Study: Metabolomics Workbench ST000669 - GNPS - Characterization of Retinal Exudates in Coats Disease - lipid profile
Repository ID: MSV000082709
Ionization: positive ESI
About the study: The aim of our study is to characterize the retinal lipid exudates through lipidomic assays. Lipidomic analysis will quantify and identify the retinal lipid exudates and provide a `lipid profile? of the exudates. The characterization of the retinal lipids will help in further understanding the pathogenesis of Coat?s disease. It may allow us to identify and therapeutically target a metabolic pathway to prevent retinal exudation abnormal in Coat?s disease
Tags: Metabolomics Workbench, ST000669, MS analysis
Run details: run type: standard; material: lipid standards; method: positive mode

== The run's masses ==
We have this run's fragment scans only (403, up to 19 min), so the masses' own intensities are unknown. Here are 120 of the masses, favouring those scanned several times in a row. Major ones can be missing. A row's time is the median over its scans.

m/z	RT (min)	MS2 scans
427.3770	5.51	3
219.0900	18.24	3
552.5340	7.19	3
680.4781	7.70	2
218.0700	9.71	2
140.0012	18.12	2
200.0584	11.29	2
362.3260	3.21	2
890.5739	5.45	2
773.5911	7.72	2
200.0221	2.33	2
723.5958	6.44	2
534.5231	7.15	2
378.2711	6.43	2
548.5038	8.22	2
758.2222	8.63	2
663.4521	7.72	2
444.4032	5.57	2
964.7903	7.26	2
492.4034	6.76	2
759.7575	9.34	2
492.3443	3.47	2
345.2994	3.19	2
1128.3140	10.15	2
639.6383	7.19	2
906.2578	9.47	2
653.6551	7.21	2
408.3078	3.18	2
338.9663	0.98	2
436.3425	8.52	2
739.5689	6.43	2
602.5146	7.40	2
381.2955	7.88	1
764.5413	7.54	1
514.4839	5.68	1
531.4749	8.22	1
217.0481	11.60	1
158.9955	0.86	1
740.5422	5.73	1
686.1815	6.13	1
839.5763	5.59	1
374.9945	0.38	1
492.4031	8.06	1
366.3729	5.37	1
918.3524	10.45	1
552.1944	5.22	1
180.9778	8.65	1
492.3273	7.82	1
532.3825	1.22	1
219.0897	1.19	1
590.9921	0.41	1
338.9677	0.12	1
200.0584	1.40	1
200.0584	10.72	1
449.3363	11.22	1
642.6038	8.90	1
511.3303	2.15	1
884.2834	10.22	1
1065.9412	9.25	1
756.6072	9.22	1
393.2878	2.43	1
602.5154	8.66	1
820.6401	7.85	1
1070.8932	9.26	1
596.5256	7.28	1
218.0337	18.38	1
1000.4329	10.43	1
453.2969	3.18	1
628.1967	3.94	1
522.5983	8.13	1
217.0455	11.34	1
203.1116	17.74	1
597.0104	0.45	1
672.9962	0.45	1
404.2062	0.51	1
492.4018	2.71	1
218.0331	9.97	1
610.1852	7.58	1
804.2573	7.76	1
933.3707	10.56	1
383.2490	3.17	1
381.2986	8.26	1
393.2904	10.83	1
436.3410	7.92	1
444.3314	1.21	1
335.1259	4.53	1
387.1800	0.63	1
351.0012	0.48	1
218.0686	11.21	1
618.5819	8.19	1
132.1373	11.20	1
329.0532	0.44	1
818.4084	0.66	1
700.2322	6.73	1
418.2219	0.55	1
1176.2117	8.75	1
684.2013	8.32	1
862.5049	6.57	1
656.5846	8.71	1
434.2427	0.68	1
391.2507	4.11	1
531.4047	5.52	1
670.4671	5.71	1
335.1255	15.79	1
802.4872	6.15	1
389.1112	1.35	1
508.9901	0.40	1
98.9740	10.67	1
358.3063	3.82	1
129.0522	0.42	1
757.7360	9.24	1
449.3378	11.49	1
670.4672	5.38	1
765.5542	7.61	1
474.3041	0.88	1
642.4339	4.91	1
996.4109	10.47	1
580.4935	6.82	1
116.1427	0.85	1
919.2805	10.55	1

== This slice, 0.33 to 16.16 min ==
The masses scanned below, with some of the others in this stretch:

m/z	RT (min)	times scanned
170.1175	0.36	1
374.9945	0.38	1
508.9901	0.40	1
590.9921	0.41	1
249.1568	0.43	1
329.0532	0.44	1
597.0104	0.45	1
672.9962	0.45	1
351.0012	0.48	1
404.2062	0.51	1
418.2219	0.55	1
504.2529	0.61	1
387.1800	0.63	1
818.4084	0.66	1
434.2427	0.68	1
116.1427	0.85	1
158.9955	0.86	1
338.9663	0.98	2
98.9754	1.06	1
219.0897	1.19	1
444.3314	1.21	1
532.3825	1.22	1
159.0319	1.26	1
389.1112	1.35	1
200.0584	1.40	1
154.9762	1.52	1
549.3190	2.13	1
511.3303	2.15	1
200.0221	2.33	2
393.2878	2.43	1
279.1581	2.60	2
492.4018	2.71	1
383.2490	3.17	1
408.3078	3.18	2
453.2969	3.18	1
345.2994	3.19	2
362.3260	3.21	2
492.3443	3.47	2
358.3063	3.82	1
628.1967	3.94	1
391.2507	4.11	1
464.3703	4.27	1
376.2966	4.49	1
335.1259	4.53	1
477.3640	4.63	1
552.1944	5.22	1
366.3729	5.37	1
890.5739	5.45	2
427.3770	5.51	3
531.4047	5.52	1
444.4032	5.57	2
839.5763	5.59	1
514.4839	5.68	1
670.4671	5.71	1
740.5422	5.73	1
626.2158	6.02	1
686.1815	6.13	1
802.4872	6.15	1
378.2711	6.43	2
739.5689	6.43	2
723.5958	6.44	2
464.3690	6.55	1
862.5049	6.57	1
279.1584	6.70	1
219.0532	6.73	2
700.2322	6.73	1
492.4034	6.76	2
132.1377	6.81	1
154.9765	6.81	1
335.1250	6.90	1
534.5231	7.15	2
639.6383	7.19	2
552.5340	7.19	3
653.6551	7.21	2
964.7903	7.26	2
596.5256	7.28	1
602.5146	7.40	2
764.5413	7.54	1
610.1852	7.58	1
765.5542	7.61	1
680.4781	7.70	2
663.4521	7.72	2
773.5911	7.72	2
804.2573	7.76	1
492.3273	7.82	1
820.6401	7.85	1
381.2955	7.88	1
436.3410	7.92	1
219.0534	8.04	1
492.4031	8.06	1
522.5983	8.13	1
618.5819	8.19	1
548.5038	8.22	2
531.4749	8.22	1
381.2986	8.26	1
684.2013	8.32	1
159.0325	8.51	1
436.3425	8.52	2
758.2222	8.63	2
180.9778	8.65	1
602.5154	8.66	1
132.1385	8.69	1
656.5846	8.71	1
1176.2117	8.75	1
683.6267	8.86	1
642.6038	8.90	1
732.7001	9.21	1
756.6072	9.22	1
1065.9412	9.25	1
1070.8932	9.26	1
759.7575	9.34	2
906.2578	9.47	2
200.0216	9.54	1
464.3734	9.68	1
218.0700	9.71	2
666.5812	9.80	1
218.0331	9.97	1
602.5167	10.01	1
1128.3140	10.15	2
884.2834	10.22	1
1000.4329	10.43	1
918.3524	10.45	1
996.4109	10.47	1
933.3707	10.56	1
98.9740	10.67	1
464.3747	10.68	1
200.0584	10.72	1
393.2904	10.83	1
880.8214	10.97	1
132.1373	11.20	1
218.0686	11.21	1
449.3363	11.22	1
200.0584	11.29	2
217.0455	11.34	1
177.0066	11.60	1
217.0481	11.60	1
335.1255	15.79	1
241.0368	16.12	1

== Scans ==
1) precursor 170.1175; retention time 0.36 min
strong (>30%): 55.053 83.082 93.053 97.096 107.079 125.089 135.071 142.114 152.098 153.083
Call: By mass alone: 55.053 C4H7+.

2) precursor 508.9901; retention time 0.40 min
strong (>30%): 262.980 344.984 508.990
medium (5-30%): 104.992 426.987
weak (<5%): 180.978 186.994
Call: Reads as inorganic or metal-containing ion.

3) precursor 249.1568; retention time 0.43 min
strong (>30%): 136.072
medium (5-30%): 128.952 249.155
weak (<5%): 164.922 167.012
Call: Tentative composition C12H22N2NaO2+.
Annotated peaks: 136.072 C6H11NNaO+ (loss of C6H11NO) | 249.155 C12H22N2NaO2+ precursor

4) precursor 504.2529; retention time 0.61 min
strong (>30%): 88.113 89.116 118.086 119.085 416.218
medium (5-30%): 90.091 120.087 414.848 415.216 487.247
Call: By mass alone: 118.086 C5H12NO2+, 90.091 C4H12NO+, 88.113 C5H14N+.

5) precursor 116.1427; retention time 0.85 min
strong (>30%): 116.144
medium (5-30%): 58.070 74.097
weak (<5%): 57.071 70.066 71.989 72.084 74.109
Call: Mass differences fit C3H6 to 74.097. By mass alone: 74.097 C4H12N+.

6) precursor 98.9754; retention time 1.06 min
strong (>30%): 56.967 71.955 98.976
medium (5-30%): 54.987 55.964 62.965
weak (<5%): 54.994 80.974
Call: Reads as inorganic or metal-containing ion.

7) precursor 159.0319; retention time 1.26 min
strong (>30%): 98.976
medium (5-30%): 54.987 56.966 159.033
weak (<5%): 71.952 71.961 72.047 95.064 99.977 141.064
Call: Reads as inorganic or metal-containing ion.

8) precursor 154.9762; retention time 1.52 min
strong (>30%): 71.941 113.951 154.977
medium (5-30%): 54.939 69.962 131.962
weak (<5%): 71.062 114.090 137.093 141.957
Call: Reads as inorganic or metal-containing ion.

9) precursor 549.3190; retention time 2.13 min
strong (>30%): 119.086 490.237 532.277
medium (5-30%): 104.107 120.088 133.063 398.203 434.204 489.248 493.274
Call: By mass alone: 119.086 C9H11+, 104.107 C5H14NO+.

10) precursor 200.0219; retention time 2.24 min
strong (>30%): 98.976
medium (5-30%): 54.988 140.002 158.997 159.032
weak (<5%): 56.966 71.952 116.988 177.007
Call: Reads as calcium adduct ion (CaC6H10NO4+).

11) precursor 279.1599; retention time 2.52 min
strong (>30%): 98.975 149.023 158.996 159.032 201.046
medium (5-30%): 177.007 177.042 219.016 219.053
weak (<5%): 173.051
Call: Reads as calcium adduct ion (CaC13H28O2Na+).

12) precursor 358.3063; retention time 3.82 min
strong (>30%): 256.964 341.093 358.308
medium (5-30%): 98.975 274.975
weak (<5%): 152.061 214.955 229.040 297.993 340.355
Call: Ion formula C22H41NNaO+; adduct and structure open. Another ion of the same compound would help confirm this. Some main peaks are unassigned, so the spectrum may be mixed.

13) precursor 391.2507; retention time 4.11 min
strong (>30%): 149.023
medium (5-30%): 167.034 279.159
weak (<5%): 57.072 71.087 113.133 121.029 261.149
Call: Candidate ion formulas, none certain: C23H35O5+ 0.20.

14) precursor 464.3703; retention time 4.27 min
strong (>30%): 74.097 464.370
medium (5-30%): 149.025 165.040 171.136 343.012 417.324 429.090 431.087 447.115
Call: Tentative composition C28H50NO4+.
Annotated peaks: 74.097 C4H12N+ | 171.136 C10H19O2+ | 464.370 C28H50NO4+ precursor

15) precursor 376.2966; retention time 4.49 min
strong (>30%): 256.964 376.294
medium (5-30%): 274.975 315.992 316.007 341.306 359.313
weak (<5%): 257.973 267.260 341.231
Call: Tentative composition C22H43KNO+. Another ion of the same compound would help confirm this. Some main peaks are unassigned, so the spectrum may be mixed.

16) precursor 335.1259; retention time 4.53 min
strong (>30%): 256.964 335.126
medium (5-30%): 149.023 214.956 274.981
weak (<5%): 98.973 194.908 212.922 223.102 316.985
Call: Tentative composition C19H20NaO4+.

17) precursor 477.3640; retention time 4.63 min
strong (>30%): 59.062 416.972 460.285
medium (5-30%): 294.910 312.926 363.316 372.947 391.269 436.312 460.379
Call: By mass alone: 59.062 C2H7N2+.

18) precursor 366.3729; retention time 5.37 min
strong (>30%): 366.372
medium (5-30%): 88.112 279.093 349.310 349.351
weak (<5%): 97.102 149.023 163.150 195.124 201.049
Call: Ion formula C24H48NO+; adduct and structure open. This scan alone may not settle the call.

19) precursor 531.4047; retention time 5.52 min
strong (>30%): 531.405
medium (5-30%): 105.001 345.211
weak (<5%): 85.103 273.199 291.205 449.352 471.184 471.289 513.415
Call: Tentatively CCCCCCCCCCCCOC(=O)CCSCCC(=O)OCCCCCCC(O)CCCCC or a related isomer (C30H58O5S, [M+H]+).

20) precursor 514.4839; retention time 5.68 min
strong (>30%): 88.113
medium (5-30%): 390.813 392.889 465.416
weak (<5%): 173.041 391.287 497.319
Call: By mass alone: 88.113 C5H14N+. Candidate ion formulas, none certain: C31H64NO4+ 0.35.

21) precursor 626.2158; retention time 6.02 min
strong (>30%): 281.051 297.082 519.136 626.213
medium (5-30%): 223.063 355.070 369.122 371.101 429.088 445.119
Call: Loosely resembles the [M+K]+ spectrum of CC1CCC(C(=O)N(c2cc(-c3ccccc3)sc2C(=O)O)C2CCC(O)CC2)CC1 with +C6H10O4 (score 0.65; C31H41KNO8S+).

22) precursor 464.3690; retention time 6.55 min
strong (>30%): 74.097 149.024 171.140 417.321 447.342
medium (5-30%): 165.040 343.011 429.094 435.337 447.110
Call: Mass differences fit NH3 to 447.342. Candidate ion formulas, none certain: C26H51NNaO4+ 0.97. If right, neutral C26H51NO4, [M+Na]+. Assuming C26H51NNaO4+: assigned product ions: 447.342 C26H48NaO4+, 74.097 C4H12N+.

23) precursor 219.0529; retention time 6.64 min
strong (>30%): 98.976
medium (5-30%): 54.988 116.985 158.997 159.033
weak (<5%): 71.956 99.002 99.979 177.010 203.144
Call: Reads as metal adduct ion.

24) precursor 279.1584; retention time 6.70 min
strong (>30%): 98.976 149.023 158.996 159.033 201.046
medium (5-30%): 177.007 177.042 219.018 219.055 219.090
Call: Reads as calcium adduct ion (CaC10H27N2O4+).

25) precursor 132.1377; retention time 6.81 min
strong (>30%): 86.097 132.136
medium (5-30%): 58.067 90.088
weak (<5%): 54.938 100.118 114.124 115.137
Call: Mass differences fit C2H6O to 86.097. By mass alone: 86.097 C5H12N+. Candidate ion formulas, none certain: C7H18NO+ 0.74.

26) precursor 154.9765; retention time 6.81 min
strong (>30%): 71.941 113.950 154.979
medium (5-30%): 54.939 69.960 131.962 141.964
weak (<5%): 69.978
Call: Reads as inorganic or metal-containing ion.

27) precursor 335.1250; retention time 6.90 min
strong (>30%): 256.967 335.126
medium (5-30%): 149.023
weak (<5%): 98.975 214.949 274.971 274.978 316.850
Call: Tentative composition C19H20NaO4+.

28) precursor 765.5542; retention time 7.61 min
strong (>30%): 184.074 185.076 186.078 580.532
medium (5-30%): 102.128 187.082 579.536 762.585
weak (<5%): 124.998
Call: Likely the lipid SM 38:6;O3 (C43H77N2O7P, [M+H]+).
Annotated peaks: 102.128 C6H16N+ | 184.074 C5H15NO4P+ | 580.532 C36H70NO4+ (loss of C7H8NO3P)

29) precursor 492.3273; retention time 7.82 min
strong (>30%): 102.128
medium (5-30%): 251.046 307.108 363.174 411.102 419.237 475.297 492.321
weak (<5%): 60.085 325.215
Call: By mass alone: 102.128 C6H16N+. Candidate ion formulas, none certain: C27H46N3O3S+ 0.19.

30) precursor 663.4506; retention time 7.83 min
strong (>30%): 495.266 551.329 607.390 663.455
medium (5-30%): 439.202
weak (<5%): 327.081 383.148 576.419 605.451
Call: [M+H]+ of C42H63O4P, probably Tris(2,4-di-tert-butylphenyl)phosphate, CC(C)(C)c1ccc(OP(=O)(Oc2ccc(C(C)(C)C)cc2C(C)(C)C)Oc2ccc(C(C)(C)C)cc2C(C)(C)C)c(C(C)(C)C)c1. Class: Organic phosphoric acids and derivatives.
Chance of each structure for C42H63O4P [M+H]+: Tris(2,4-di-tert-butylphenyl)phosphate, CC(C)(C)c1ccc(OP(=O)(Oc2ccc(C(C)(C)C)cc2C(C)(C)C)Oc2ccc(C(C)(C)C)cc2C(C)(C)C)c(C(C)(C)C)c1 79% | tris(3,5-ditert-butylphenyl) phosphate, CC(C)(C)c1cc(OP(=O)(Oc2cc(C(C)(C)C)cc(C(C)(C)C)c2)Oc2cc(C(C)(C)C)cc(C(C)(C)C)c2)cc(C(C)(C)C)c1 4% | other 17%
Annotated peaks: 439.202 C26H32O4P+ | 495.266 C30H40O4P+ (loss of C12H24) | 551.329 C34H48O4P+ (loss of C8H16) | 607.390 C38H56O4P+ (loss of C4H8) | 663.455 C42H64O4P+ precursor

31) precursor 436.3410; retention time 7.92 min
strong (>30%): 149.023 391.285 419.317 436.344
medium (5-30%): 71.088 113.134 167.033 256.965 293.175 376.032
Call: [M+NH4]+ of C26H42O4; probably Diisononyl phthalate, CC(C)CCCCCCOC(=O)c1ccccc1C(=O)OCCCCCCC(C)C or a near isomer. Class: Benzene and substituted derivatives.
Chance of each structure for C26H42O4 [M+NH4]+: Diisononyl phthalate, CC(C)CCCCCCOC(=O)c1ccccc1C(=O)OCCCCCCC(C)C 37% | Bis(3,5,5-trimethylhexyl) phthalate, CC(CCOC(=O)c1ccccc1C(=O)OCCC(C)CC(C)(C)C)CC(C)(C)C 6% | Dinonyl phthalate, CCCCCCCCCOC(=O)c1ccccc1C(=O)OCCCCCCCCC 3% | other 54%
Annotated peaks: 113.134 C8H17+ | 149.023 C8H5O3+ | 167.033 C8H7O4+ | 293.175 C17H25O4+ (loss of C9H21N) | 391.285 C24H39O4+ (loss of C2H7N) | 419.317 C26H43O4+ (loss of NH3) | 436.344 C26H46NO4+ precursor

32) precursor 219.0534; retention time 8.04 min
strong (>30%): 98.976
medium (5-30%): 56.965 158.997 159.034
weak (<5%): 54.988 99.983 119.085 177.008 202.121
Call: Reads as metal adduct ion.

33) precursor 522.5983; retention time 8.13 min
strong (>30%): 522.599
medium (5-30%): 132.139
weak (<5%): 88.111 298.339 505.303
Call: Tentative composition C36H76N+.

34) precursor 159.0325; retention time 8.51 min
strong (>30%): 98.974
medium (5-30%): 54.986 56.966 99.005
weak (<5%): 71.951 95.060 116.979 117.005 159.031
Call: Reads as inorganic or metal-containing ion.

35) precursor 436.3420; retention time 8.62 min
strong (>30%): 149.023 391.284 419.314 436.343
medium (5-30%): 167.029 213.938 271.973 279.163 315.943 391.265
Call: Likely formula C26H42O4 ([M+NH4]+, ion C26H46NO4+). Class: Benzene and substituted derivatives. This scan alone may not settle the call.
Annotated peaks: 149.023 C8H5O3+ | 391.284 C24H39O4+ (loss of C2H7N) | 419.314 C26H43O4+ (loss of NH3) | 436.343 C26H46NO4+ precursor

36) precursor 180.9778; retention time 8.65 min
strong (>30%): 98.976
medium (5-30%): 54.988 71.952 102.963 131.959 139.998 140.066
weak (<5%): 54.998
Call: Reads as inorganic or metal-containing ion.

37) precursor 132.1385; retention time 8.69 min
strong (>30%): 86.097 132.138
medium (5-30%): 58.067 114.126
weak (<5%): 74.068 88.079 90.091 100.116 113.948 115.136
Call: Likely formula C7H17NO ([M+H]+, ion C7H18NO+). Class: Organonitrogen compounds.
Annotated peaks: 86.097 C5H12N+ (loss of C2H6O) | 132.138 C7H18NO+ precursor

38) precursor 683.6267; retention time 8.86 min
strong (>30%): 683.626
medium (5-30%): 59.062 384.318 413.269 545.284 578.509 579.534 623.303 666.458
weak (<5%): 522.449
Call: Ion formula C41H83N2O5+; adduct and structure open. Another ion of the same compound would help confirm this.

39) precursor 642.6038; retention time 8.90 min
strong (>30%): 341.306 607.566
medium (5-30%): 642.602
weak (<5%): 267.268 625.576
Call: Tentative composition C39H80NO5+.
Annotated peaks: 341.306 C21H41O3+ | 607.566 C39H75O4+ (loss of H2O + NH3) | 642.602 C39H80NO5+ precursor

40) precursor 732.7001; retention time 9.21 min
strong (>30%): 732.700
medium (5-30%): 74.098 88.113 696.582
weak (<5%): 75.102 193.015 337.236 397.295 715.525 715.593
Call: By mass alone: 88.113 C5H14N+.

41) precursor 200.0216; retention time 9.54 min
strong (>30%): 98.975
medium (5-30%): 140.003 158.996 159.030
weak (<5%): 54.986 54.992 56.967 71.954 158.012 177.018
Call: Reads as calcium adduct ion (CaC6H10NO4+).

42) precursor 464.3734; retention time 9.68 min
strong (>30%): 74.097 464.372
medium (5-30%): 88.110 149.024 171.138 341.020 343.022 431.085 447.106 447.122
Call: Tentative composition C28H50NO4+. This scan alone may not settle the call.
Annotated peaks: 74.097 C4H12N+ | 149.024 C8H5O3+ | 171.138 C10H19O2+ | 464.372 C28H50NO4+ precursor

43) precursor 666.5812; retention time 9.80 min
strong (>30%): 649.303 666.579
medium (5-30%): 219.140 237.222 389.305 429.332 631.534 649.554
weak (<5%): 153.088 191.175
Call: Likely formula C44H72O3 ([M+NH4]+, ion C44H76NO3+). Class: Steroids and steroid derivatives. This scan alone may not settle the call.
Annotated peaks: 219.140 C14H19O2+ | 237.222 C16H29O+ | 389.305 C25H41O3+ | 429.332 C28H45O3+ | 649.554 C44H73O3+ (loss of NH3) | 666.579 C44H76NO3+ precursor

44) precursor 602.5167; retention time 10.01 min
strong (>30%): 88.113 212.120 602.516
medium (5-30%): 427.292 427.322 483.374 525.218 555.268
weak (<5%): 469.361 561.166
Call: By mass alone: 88.113 C5H14N+. Candidate ion formulas, none certain: C38H68NO4+ 0.08.

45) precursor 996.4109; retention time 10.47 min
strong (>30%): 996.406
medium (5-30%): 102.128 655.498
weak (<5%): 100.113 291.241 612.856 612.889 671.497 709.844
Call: By mass alone: 102.128 C6H16N+, 100.113 C6H14N+.

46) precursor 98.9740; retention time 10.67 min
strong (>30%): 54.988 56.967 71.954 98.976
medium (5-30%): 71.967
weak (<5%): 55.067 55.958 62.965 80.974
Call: Reads as inorganic or metal-containing ion.

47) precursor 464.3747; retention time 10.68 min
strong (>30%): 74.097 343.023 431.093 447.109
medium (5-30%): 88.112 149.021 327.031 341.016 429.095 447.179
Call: Tentative composition C28H50NO4+. This scan alone may not settle the call.

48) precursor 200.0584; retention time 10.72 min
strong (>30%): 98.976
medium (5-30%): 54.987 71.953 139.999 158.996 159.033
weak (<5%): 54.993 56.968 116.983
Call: Reads as calcium adduct ion (CaC7H14NO3+).

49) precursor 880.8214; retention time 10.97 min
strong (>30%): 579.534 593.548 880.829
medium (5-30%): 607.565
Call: Likely formula C55H106O6 ([M+NH4]+, ion C55H110NO6+). This scan alone may not settle the call.
Annotated peaks: 579.534 C37H71O4+ | 593.548 C38H73O4+ | 607.565 C39H75O4+ | 880.829 C55H110NO6+ precursor

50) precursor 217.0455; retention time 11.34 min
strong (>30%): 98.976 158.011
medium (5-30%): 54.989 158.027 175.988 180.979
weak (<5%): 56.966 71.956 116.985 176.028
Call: Reads as calcium adduct ion (CaC4H14N2O4Na+).

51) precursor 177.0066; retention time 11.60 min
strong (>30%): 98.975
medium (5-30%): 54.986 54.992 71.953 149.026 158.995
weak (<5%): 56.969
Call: Reads as metal adduct ion.

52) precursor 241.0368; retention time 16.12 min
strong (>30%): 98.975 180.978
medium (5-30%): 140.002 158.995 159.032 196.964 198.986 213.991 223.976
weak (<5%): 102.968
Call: Reads as metal adduct ion.

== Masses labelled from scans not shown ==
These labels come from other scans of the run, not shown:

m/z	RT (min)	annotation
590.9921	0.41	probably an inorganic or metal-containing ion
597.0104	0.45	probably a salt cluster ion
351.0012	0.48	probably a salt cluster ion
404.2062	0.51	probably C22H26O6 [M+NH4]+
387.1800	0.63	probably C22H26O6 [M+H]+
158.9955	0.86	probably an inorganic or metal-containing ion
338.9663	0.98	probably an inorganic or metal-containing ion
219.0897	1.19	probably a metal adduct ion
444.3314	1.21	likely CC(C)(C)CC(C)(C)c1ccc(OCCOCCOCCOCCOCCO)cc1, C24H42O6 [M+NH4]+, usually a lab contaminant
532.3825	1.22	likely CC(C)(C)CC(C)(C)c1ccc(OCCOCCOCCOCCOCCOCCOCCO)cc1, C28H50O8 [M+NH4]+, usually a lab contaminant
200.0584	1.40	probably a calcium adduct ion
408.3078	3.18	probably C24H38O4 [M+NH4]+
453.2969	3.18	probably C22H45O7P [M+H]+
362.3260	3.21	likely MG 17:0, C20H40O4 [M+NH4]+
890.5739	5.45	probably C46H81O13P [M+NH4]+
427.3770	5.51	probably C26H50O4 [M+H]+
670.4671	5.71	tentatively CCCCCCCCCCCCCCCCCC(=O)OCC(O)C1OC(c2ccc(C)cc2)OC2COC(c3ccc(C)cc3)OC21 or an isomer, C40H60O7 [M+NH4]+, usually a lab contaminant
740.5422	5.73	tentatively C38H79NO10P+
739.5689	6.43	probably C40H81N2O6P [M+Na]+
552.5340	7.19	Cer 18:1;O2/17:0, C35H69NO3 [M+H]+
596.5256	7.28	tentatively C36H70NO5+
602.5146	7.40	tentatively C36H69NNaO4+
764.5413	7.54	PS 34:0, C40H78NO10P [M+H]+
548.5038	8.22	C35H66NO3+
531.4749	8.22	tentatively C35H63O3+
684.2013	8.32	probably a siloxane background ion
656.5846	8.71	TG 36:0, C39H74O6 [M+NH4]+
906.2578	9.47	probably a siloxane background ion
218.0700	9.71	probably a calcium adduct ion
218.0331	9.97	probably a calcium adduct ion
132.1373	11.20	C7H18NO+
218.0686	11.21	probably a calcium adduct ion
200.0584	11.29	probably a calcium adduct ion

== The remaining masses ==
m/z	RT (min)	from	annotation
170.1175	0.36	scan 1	no label
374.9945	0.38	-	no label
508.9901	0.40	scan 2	probably an inorganic or metal-containing ion
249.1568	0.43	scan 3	tentatively C12H22N2NaO2+
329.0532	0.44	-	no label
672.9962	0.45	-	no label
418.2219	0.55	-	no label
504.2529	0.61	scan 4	no label
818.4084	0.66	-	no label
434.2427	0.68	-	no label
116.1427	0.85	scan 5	no label
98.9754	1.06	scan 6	probably an inorganic or metal-containing ion
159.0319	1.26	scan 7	probably an inorganic or metal-containing ion
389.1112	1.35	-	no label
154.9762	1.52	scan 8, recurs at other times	probably an inorganic or metal-containing ion (perhaps background, or a peak's tail)
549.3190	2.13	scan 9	no label
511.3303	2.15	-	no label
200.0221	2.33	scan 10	probably a calcium adduct ion
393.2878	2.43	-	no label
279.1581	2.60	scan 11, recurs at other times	probably a calcium adduct ion (perhaps background, or a peak's tail)
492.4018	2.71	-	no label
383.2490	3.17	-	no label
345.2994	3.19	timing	probably [M+H]+ of the molecule that gives 362.3260 (likely MG 17:0)
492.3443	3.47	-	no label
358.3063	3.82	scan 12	probably C22H41NNaO+ (the spectrum may be mixed)
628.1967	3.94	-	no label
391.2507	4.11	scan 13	no label
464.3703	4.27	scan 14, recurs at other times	tentatively C28H50NO4+ (perhaps background, or a peak's tail)
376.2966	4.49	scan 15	tentatively C22H43KNO+ (the spectrum may be mixed)
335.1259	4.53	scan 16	tentatively C19H20NaO4+
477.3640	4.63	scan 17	no label
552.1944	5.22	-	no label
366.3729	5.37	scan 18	probably C24H48NO+
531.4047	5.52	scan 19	tentatively CCCCCCCCCCCCOC(=O)CCSCCC(=O)OCCCCCCC(O)CCCCC or an isomer, C30H58O5S [M+H]+, usually a lab contaminant
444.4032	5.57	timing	probably [M+NH4]+ of the molecule that gives 427.3770 (C26H50O4)
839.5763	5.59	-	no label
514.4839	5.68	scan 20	no label
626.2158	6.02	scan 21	no label
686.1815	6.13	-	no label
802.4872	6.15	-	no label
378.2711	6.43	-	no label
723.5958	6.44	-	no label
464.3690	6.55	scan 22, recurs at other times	no label (perhaps background, or a peak's tail)
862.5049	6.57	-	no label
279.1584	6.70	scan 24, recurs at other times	probably a calcium adduct ion (perhaps background, or a peak's tail)
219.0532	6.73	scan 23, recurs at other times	probably a metal adduct ion (perhaps background, or a peak's tail)
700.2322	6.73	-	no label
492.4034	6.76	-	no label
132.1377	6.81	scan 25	no label
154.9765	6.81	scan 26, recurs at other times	probably an inorganic or metal-containing ion (perhaps background, or a peak's tail)
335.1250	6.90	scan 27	tentatively C19H20NaO4+
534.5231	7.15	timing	probably [M+H-H2O]+ of the molecule that gives 552.5340 (Cer 18:1;O2/17:0)
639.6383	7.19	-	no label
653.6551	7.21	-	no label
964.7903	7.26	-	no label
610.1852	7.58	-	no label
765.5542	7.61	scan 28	likely SM 38:6;O3, C43H77N2O7P [M+H]+
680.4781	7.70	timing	probably [M+NH4]+ of the molecule that gives 663.4521 (likely Tris(2,4-di-tert-butylphenyl)phosphate), usually a lab contaminant
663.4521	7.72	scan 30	likely Tris(2,4-di-tert-butylphenyl)phosphate, C42H63O4P [M+H]+, usually a lab contaminant
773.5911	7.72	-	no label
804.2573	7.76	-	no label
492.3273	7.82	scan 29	no label
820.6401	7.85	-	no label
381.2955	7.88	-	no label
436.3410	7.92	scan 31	likely Diisononyl phthalate or an isomer, C26H42O4 [M+NH4]+, usually a lab contaminant
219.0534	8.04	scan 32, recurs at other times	probably a metal adduct ion (perhaps background, or a peak's tail)
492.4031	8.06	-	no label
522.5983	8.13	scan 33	tentatively C36H76N+
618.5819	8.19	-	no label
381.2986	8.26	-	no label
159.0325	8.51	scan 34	probably an inorganic or metal-containing ion
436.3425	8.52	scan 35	probably C26H42O4 [M+NH4]+
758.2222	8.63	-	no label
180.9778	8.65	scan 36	probably an inorganic or metal-containing ion
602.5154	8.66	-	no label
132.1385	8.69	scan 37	probably C7H17NO [M+H]+
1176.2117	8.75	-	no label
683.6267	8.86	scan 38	probably C41H83N2O5+
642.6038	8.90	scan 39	tentatively C39H80NO5+
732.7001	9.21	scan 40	no label
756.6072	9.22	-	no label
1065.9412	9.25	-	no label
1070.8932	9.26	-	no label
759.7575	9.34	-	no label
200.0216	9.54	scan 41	probably a calcium adduct ion
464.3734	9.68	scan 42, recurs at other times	tentatively C28H50NO4+ (perhaps background, or a peak's tail)
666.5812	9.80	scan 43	probably C44H72O3 [M+NH4]+
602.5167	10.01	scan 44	no label
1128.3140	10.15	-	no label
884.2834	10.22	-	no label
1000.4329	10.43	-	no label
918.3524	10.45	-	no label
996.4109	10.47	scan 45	no label
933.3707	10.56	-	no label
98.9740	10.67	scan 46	probably an inorganic or metal-containing ion
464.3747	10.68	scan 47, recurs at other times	tentatively C28H50NO4+ (perhaps background, or a peak's tail)
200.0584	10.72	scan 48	probably a calcium adduct ion
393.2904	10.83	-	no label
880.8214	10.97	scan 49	probably C55H106O6 [M+NH4]+
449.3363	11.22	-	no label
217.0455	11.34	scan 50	probably a calcium adduct ion
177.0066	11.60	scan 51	probably a metal adduct ion
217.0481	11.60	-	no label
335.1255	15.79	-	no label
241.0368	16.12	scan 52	probably a metal adduct ion

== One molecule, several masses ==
- At 3.21 min, 2 masses probably come from one molecule, likely MG 17:0 (C20H40O4): 362.3260 [M+NH4]+ and 345.2994 [M+H]+.
- At 5.51 min, 2 masses probably come from one molecule, C26H50O4: 427.3770 [M+H]+ and 444.4032 [M+NH4]+.
- At 7.19 min, 2 masses probably come from one molecule, Cer 18:1;O2/17:0 (C35H69NO3): 552.5340 [M+H]+ and 534.5231 [M+H-H2O]+.
- At 7.72 min, 2 masses probably come from one molecule, likely Tris(2,4-di-tert-butylphenyl)phosphate (C42H63O4P), usually a lab contaminant: 663.4521 [M+H]+ and 680.4781 [M+NH4]+.